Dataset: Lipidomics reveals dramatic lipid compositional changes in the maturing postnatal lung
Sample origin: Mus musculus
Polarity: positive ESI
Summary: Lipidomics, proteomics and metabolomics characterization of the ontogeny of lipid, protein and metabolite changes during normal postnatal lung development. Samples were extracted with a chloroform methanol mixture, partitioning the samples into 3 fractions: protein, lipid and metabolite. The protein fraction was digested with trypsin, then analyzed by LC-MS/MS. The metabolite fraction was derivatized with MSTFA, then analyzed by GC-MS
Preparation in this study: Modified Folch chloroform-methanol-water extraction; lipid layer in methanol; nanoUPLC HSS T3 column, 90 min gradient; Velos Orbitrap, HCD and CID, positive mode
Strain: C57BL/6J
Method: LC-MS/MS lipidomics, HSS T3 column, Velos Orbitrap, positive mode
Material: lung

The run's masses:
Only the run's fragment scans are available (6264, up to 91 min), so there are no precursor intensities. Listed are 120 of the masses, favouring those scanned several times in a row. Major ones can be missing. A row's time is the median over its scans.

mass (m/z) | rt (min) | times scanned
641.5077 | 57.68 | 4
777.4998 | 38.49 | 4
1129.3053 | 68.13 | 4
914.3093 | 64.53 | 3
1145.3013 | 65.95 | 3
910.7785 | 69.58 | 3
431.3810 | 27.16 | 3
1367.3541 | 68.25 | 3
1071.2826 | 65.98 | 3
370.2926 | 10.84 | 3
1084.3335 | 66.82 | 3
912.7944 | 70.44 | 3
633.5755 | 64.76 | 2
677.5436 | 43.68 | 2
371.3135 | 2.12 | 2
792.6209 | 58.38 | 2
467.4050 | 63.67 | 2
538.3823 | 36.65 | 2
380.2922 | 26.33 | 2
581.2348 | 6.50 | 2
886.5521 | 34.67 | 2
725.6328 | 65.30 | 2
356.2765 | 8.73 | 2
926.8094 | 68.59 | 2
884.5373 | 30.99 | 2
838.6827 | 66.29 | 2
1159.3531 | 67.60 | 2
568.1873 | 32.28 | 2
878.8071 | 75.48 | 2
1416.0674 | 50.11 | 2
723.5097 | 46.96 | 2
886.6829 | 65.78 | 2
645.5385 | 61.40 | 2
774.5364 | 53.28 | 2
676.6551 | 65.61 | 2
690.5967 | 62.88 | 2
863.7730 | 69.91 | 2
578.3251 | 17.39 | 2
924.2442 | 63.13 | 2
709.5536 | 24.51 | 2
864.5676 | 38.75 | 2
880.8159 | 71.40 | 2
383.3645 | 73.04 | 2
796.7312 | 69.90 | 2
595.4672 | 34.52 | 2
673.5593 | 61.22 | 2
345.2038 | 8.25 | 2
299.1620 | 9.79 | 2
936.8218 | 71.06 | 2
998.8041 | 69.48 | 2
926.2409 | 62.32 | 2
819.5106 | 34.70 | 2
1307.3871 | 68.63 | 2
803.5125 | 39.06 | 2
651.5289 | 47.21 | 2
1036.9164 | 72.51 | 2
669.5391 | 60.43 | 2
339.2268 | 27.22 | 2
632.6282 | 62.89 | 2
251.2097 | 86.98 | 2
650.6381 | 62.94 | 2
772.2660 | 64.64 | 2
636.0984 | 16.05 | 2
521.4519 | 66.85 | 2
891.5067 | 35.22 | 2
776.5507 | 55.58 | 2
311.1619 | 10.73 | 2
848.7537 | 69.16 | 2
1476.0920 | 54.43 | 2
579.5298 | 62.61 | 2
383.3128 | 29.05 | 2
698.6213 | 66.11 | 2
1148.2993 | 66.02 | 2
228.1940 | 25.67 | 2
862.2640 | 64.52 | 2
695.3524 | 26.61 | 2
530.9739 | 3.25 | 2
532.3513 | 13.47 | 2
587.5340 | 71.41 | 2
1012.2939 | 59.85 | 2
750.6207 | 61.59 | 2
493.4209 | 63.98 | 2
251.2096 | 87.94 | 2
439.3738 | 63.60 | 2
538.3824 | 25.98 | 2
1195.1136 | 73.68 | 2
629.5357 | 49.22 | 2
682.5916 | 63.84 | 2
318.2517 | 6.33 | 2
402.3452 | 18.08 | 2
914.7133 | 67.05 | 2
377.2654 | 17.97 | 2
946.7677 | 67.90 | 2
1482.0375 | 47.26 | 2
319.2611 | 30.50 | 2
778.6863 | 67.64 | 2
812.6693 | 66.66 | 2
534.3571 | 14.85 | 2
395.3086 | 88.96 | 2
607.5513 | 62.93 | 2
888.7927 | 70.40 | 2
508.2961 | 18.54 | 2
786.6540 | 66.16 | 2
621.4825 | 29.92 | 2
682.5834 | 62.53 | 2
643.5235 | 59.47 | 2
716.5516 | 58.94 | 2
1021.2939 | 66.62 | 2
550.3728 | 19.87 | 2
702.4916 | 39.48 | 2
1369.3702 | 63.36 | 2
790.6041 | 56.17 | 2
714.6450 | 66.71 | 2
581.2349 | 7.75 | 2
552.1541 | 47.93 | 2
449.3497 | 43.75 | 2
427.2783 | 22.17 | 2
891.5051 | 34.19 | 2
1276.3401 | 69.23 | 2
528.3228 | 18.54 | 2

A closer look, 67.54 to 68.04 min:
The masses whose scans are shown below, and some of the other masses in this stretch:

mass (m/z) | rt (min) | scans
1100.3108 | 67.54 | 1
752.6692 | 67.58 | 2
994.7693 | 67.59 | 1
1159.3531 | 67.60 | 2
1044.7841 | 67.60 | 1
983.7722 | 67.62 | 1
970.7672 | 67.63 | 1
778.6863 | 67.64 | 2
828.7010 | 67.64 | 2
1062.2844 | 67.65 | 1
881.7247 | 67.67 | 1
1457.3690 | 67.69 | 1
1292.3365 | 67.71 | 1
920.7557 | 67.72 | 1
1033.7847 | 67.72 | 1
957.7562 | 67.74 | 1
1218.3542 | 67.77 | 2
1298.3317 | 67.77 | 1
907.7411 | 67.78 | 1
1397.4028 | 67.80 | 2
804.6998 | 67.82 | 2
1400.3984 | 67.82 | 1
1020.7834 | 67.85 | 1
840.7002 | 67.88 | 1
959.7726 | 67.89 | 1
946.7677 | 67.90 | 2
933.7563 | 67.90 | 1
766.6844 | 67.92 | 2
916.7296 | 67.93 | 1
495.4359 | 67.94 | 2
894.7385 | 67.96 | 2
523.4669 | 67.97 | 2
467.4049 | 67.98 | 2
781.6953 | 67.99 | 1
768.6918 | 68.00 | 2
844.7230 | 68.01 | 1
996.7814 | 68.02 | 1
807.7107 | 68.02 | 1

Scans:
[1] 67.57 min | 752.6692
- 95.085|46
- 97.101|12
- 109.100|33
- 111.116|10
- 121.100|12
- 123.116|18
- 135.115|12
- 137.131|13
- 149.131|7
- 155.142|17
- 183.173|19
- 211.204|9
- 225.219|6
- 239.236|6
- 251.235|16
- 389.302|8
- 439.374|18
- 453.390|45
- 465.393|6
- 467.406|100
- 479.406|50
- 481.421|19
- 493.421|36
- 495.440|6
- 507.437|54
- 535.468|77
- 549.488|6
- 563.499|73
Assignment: Lipid: TG 43:1 (C46H86O6, [M+NH4]+). Only the total of carbons and double bonds is known.
Peak formulas, by exact mass: m/z 563.499 C36H67O4+ | m/z 535.468 C34H63O4+ | m/z 507.437 C32H59O4+ | m/z 495.440 C31H59O4+ | m/z 493.421 C31H57O4+ | m/z 481.421 C30H57O4+ | m/z 479.406 C30H55O4+ | m/z 467.406 C29H55O4+ | m/z 465.393 C29H53O4+ | m/z 453.390 C28H53O4+ | m/z 439.374 C27H51O4+ | m/z 389.302 C25H41O3+ | m/z 251.235 C17H31O+ | m/z 239.236 C16H31O+ | m/z 225.219 C15H29O+ | m/z 211.204 C14H27O+ | m/z 183.173 C12H23O+ | m/z 155.142 C10H19O+ | m/z 149.131 C11H17+ | m/z 137.131 C10H17+ | m/z 135.115 C10H15+ | m/z 123.116 C9H15+ | m/z 121.100 C9H13+ | m/z 111.116 C8H15+ | m/z 109.100 C8H13+ | m/z 97.101 C7H13+ | m/z 95.085 C7H11+

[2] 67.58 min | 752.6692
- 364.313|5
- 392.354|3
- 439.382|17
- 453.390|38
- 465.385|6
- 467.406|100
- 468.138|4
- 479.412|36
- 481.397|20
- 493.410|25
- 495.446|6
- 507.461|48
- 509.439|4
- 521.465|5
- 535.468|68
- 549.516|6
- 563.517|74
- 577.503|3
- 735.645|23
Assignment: Composition C46H90NO6+; not identified further. (p = 0.98).
Peak formulas, by exact mass: m/z 735.645 C46H87O6+ (NH3 lost) | m/z 535.468 C34H63O4+ | m/z 493.410 C30H55NO4+• | m/z 467.406 C29H55O4+ | m/z 453.390 C28H53O4+

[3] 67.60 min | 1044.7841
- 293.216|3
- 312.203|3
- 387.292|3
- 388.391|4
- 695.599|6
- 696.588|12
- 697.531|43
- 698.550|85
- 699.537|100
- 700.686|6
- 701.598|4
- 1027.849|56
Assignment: Best ion formula, uncertain: C69H104NO6+. What was isolated is the M+2 isotope of that ion. (p = 0.74)

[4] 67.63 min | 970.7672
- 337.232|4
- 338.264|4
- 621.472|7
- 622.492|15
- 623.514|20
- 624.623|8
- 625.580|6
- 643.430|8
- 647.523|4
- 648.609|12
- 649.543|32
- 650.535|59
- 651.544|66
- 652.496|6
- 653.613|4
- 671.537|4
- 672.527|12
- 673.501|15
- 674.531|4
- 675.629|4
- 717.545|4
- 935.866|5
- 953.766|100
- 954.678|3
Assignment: Best ion formula, uncertain: C63H102NO6+. What was isolated is the M+2 isotope of that ion. (p = 0.69)

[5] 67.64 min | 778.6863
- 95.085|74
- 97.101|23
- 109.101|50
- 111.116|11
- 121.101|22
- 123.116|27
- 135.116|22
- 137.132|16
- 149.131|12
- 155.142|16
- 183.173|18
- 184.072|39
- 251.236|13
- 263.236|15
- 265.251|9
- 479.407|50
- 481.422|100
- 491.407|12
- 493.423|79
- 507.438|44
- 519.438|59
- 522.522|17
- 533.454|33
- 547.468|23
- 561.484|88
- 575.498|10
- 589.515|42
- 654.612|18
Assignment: Lipid: TG 45:2 (C48H88O6, [M+NH4]+).
Peak formulas, by exact mass: m/z 589.515 C38H69O4+ | m/z 575.498 C37H67O4+ | m/z 561.484 C36H65O4+ | m/z 547.468 C35H63O4+ | m/z 533.454 C34H61O4+ | m/z 522.522 C34H68NO2+ | m/z 519.438 C33H59O4+ | m/z 507.438 C32H59O4+ | m/z 493.423 C31H57O4+ | m/z 491.407 C31H55O4+ | m/z 481.422 C30H57O4+ | m/z 479.407 C30H55O4+ | m/z 265.251 C18H33O+ | m/z 263.236 C18H31O+ | m/z 251.236 C17H31O+ | m/z 183.173 C12H23O+ | m/z 155.142 C10H19O+ | m/z 149.131 C11H17+ | m/z 137.132 C10H17+ | m/z 135.116 C10H15+ | m/z 123.116 C9H15+ | m/z 121.101 C9H13+ | m/z 111.116 C8H15+ | m/z 109.101 C8H13+ | m/z 97.101 C7H13+ | m/z 95.085 C7H11+

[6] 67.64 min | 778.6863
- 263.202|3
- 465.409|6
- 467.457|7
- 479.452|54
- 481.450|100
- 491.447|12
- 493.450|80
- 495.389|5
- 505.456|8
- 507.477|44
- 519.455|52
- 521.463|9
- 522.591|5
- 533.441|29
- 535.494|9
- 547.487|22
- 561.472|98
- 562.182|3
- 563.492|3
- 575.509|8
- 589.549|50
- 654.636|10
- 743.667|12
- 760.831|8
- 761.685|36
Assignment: Best ion formula, uncertain: C48H92NO6+.

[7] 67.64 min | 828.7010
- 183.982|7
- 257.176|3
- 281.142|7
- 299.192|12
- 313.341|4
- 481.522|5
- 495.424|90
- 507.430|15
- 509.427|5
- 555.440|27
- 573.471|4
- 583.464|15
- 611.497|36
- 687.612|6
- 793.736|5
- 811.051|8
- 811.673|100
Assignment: Best ion formula, uncertain: C52H94NO6+. (p = 0.88).
Peak formulas, by exact mass: m/z 811.673 C52H91O6+ (NH3 lost) | m/z 555.440 C36H59O4+

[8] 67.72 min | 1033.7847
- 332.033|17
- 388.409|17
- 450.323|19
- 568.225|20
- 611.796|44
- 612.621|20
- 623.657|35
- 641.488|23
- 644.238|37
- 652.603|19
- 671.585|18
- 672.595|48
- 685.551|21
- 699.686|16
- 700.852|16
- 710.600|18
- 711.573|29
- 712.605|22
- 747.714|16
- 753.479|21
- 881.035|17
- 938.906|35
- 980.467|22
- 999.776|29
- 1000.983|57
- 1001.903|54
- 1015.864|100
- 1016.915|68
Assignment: Best ion formula, uncertain: C67H105N2O6+. Another ion of the same compound would help confirm this.

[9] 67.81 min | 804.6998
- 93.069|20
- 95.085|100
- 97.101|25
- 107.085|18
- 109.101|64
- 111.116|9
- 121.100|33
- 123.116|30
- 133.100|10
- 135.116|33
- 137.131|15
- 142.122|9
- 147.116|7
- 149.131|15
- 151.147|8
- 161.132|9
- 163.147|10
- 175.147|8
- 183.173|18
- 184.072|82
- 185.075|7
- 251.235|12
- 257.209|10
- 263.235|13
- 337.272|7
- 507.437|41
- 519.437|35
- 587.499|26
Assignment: Level 3: TG 47:3 | C50H90O6 | [M+NH4]+. Only the total of carbons and double bonds is known.
Peak formulas, by exact mass: m/z 587.499 C38H67O4+ | m/z 519.437 C33H59O4+ | m/z 507.437 C32H59O4+ | m/z 337.272 C21H37O3+ | m/z 263.235 C18H31O+ | m/z 257.209 C15H29O3+ | m/z 251.235 C17H31O+ | m/z 183.173 C12H23O+ | m/z 175.147 C13H19+ | m/z 163.147 C12H19+ | m/z 161.132 C12H17+ | m/z 151.147 C11H19+ | m/z 149.131 C11H17+ | m/z 147.116 C11H15+ | m/z 142.122 C8H16NO+ | m/z 137.131 C10H17+ | m/z 135.116 C10H15+ | m/z 133.100 C10H13+ | m/z 123.116 C9H15+ | m/z 121.100 C9H13+ | m/z 111.116 C8H15+ | m/z 109.101 C8H13+ | m/z 107.085 C8H11+ | m/z 97.101 C7H13+ | m/z 95.085 C7H11+ | m/z 93.069 C7H9+

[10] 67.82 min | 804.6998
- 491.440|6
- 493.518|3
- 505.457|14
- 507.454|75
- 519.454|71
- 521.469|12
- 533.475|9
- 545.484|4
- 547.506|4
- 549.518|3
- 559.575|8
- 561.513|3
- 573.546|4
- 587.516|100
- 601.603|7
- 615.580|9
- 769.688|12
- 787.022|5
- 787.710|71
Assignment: Best ion formula, uncertain: C50H94NO6+.

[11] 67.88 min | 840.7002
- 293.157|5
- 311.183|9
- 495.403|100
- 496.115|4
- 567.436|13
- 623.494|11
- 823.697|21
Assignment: Composition C53H94NO6+; not identified further. (p = 0.96). Likely class: Glycerolipids.
Peak formulas, by exact mass: m/z 823.697 C53H93NO5+• | m/z 567.436 C37H59O4+ | m/z 495.403 C30H55O5+ | m/z 311.183 C17H27O5+

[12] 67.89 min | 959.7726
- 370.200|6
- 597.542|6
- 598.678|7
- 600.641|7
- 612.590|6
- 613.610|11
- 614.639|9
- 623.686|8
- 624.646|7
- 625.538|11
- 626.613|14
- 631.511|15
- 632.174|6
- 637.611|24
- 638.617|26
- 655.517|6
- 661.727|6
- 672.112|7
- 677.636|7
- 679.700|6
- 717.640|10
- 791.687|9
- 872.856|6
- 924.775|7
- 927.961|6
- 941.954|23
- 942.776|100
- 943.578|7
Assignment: Best ion formula, uncertain: C61H103N2O6+. Another ion of the same compound would help confirm this. (p = 0.58).
Peak formulas, by exact mass: m/z 942.776 C61H102N2O5+• | m/z 791.687 C53H91O4+ | m/z 661.727 C45H93N2+ | m/z 655.517 C44H67N2O2+ | m/z 637.611 C41H81O4+ | m/z 631.511 C39H69NO5+• | m/z 625.538 C38H73O6+ | m/z 613.610 C39H81O4+ | m/z 612.590 C38H78NO4+ | m/z 600.641 C42H82N+ | m/z 597.542 C37H73O5+ | m/z 370.200 C22H28NO4+

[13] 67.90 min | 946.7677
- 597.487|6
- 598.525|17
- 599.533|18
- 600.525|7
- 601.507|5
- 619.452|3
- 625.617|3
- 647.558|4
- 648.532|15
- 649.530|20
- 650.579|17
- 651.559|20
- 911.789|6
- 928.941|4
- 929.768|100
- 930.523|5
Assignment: Best ion formula, uncertain: C61H102NO6+. What was isolated is the M+2 isotope of that ion.

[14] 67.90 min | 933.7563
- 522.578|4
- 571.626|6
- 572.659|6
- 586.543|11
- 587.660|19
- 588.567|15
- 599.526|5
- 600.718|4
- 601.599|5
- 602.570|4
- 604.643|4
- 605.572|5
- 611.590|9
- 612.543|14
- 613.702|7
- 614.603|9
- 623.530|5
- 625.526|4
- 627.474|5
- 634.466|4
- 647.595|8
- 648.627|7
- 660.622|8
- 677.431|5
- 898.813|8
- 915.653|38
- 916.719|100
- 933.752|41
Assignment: Best ion formula, uncertain: C52H106N2O9P+.

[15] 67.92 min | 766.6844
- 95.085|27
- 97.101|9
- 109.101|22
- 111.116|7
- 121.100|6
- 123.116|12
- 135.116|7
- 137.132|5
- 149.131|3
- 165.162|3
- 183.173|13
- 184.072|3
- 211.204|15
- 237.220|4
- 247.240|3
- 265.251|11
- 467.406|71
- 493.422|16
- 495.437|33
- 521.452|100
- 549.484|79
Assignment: [M+NH4]+ of TG 44:1, C47H88O6 (rule-based lipid annotation). Only the total of carbons and double bonds is known.
Peak formulas, by exact mass: m/z 549.484 C35H65O4+ | m/z 521.452 C33H61O4+ | m/z 495.437 C31H59O4+ | m/z 493.422 C31H57O4+ | m/z 467.406 C29H55O4+ | m/z 265.251 C18H33O+ | m/z 237.220 C16H29O+ | m/z 211.204 C14H27O+ | m/z 183.173 C12H23O+ | m/z 137.132 C10H17+ | m/z 135.116 C10H15+ | m/z 123.116 C9H15+ | m/z 121.100 C9H13+ | m/z 111.116 C8H15+ | m/z 109.101 C8H13+ | m/z 97.101 C7H13+ | m/z 95.085 C7H11+

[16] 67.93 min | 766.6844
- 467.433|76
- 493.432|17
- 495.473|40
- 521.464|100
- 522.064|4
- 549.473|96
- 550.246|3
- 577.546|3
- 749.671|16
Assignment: Composition C47H92NO6+; not identified further. This scan alone may not settle the call. (p = 0.98).
Peak formulas, by exact mass: m/z 549.473 C34H63NO4+• | m/z 495.473 C32H63O3+

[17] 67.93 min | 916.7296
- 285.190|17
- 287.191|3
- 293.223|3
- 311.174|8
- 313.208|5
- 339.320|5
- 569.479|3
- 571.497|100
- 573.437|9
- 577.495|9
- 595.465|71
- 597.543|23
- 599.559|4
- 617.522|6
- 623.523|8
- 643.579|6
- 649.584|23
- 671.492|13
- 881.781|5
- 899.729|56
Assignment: Best ion formula, uncertain: C59H98NO6+.

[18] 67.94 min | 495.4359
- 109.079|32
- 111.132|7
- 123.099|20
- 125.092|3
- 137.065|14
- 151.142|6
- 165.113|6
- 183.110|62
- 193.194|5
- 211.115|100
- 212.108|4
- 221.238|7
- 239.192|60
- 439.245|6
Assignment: Composition C31H59O4+; not identified further. This scan alone may not settle the call. Much of the strong signal is not assigned to this ion.

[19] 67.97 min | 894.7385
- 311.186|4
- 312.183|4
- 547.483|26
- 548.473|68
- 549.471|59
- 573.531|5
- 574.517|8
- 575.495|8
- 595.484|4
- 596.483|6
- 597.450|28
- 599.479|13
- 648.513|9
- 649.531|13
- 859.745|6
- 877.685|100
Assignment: Best ion formula, uncertain: C57H98NO6+. What was isolated is the M+2 isotope of that ion.

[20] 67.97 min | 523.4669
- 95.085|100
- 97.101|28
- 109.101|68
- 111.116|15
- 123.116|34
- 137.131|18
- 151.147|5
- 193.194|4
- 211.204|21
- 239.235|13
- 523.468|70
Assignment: Composition C33H63O4+; not identified further. (p = 0.96).
Peak formulas, by exact mass: m/z 523.468 C33H63O4+ (precursor) | m/z 239.235 C16H31O+ | m/z 211.204 C14H27O+ | m/z 193.194 C14H25+ | m/z 151.147 C11H19+ | m/z 137.131 C10H17+ | m/z 123.116 C9H15+ | m/z 111.116 C8H15+ | m/z 109.101 C8H13+ | m/z 97.101 C7H13+ | m/z 95.085 C7H11+

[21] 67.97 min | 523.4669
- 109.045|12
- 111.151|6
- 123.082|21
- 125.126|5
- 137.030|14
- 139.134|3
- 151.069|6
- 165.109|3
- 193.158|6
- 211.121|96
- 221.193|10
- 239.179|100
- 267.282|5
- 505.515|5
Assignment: Composition C33H63O4+; not identified further. This scan alone may not settle the call.

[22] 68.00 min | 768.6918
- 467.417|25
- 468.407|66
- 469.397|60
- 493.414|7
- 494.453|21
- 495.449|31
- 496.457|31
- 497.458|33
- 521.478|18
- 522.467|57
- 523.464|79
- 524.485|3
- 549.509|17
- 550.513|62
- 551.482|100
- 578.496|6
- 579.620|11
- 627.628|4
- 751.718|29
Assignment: Best ion formula, uncertain: C47H92NO6+. What was isolated is the M+2 isotope of that ion.

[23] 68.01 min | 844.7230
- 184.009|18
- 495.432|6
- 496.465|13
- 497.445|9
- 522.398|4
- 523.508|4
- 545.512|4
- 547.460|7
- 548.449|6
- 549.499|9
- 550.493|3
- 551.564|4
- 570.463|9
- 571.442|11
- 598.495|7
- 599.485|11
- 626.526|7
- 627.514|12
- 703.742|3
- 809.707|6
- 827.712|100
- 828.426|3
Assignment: Best ion formula, uncertain: C53H96NO6+. What was isolated is the M+2 isotope of that ion.

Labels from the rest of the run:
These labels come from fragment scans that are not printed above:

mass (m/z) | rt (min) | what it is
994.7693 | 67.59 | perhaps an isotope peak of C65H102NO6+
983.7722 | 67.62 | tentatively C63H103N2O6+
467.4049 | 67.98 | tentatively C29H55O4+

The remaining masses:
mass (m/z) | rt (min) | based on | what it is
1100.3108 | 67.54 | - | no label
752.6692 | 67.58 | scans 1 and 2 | TG 43:1, C46H86O6 [M+NH4]+
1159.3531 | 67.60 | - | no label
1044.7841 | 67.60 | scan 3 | perhaps an isotope peak of C69H104NO6+
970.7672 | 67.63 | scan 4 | perhaps an isotope peak of C63H102NO6+
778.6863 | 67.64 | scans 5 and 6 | TG 45:2, C48H88O6 [M+NH4]+
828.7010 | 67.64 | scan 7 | tentatively C52H94NO6+
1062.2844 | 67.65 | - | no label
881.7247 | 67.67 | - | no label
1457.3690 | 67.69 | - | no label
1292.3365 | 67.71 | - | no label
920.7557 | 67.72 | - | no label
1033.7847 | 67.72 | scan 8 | tentatively C67H105N2O6+
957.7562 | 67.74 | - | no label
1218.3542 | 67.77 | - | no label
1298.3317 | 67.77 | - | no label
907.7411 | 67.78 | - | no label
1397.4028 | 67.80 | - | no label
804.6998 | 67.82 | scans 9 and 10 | TG 47:3, C50H90O6 [M+NH4]+
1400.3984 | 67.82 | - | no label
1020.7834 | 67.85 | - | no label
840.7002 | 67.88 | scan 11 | C53H94NO6+
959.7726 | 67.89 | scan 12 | tentatively C61H103N2O6+
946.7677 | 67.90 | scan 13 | perhaps an isotope peak of C61H102NO6+
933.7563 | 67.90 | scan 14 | tentatively C52H106N2O9P+
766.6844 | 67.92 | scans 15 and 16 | TG 44:1, C47H88O6 [M+NH4]+
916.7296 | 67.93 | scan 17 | tentatively C59H98NO6+
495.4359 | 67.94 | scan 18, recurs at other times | probably C31H59O4+ (the spectrum may be mixed) (perhaps background, or a peak's tail)
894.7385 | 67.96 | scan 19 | perhaps an isotope peak of C57H98NO6+
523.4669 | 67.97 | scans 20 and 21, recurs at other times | C33H63O4+ (perhaps background, or a peak's tail)
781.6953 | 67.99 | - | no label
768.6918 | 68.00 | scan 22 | perhaps an isotope peak of C47H92NO6+
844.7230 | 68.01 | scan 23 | perhaps an isotope peak of C53H96NO6+
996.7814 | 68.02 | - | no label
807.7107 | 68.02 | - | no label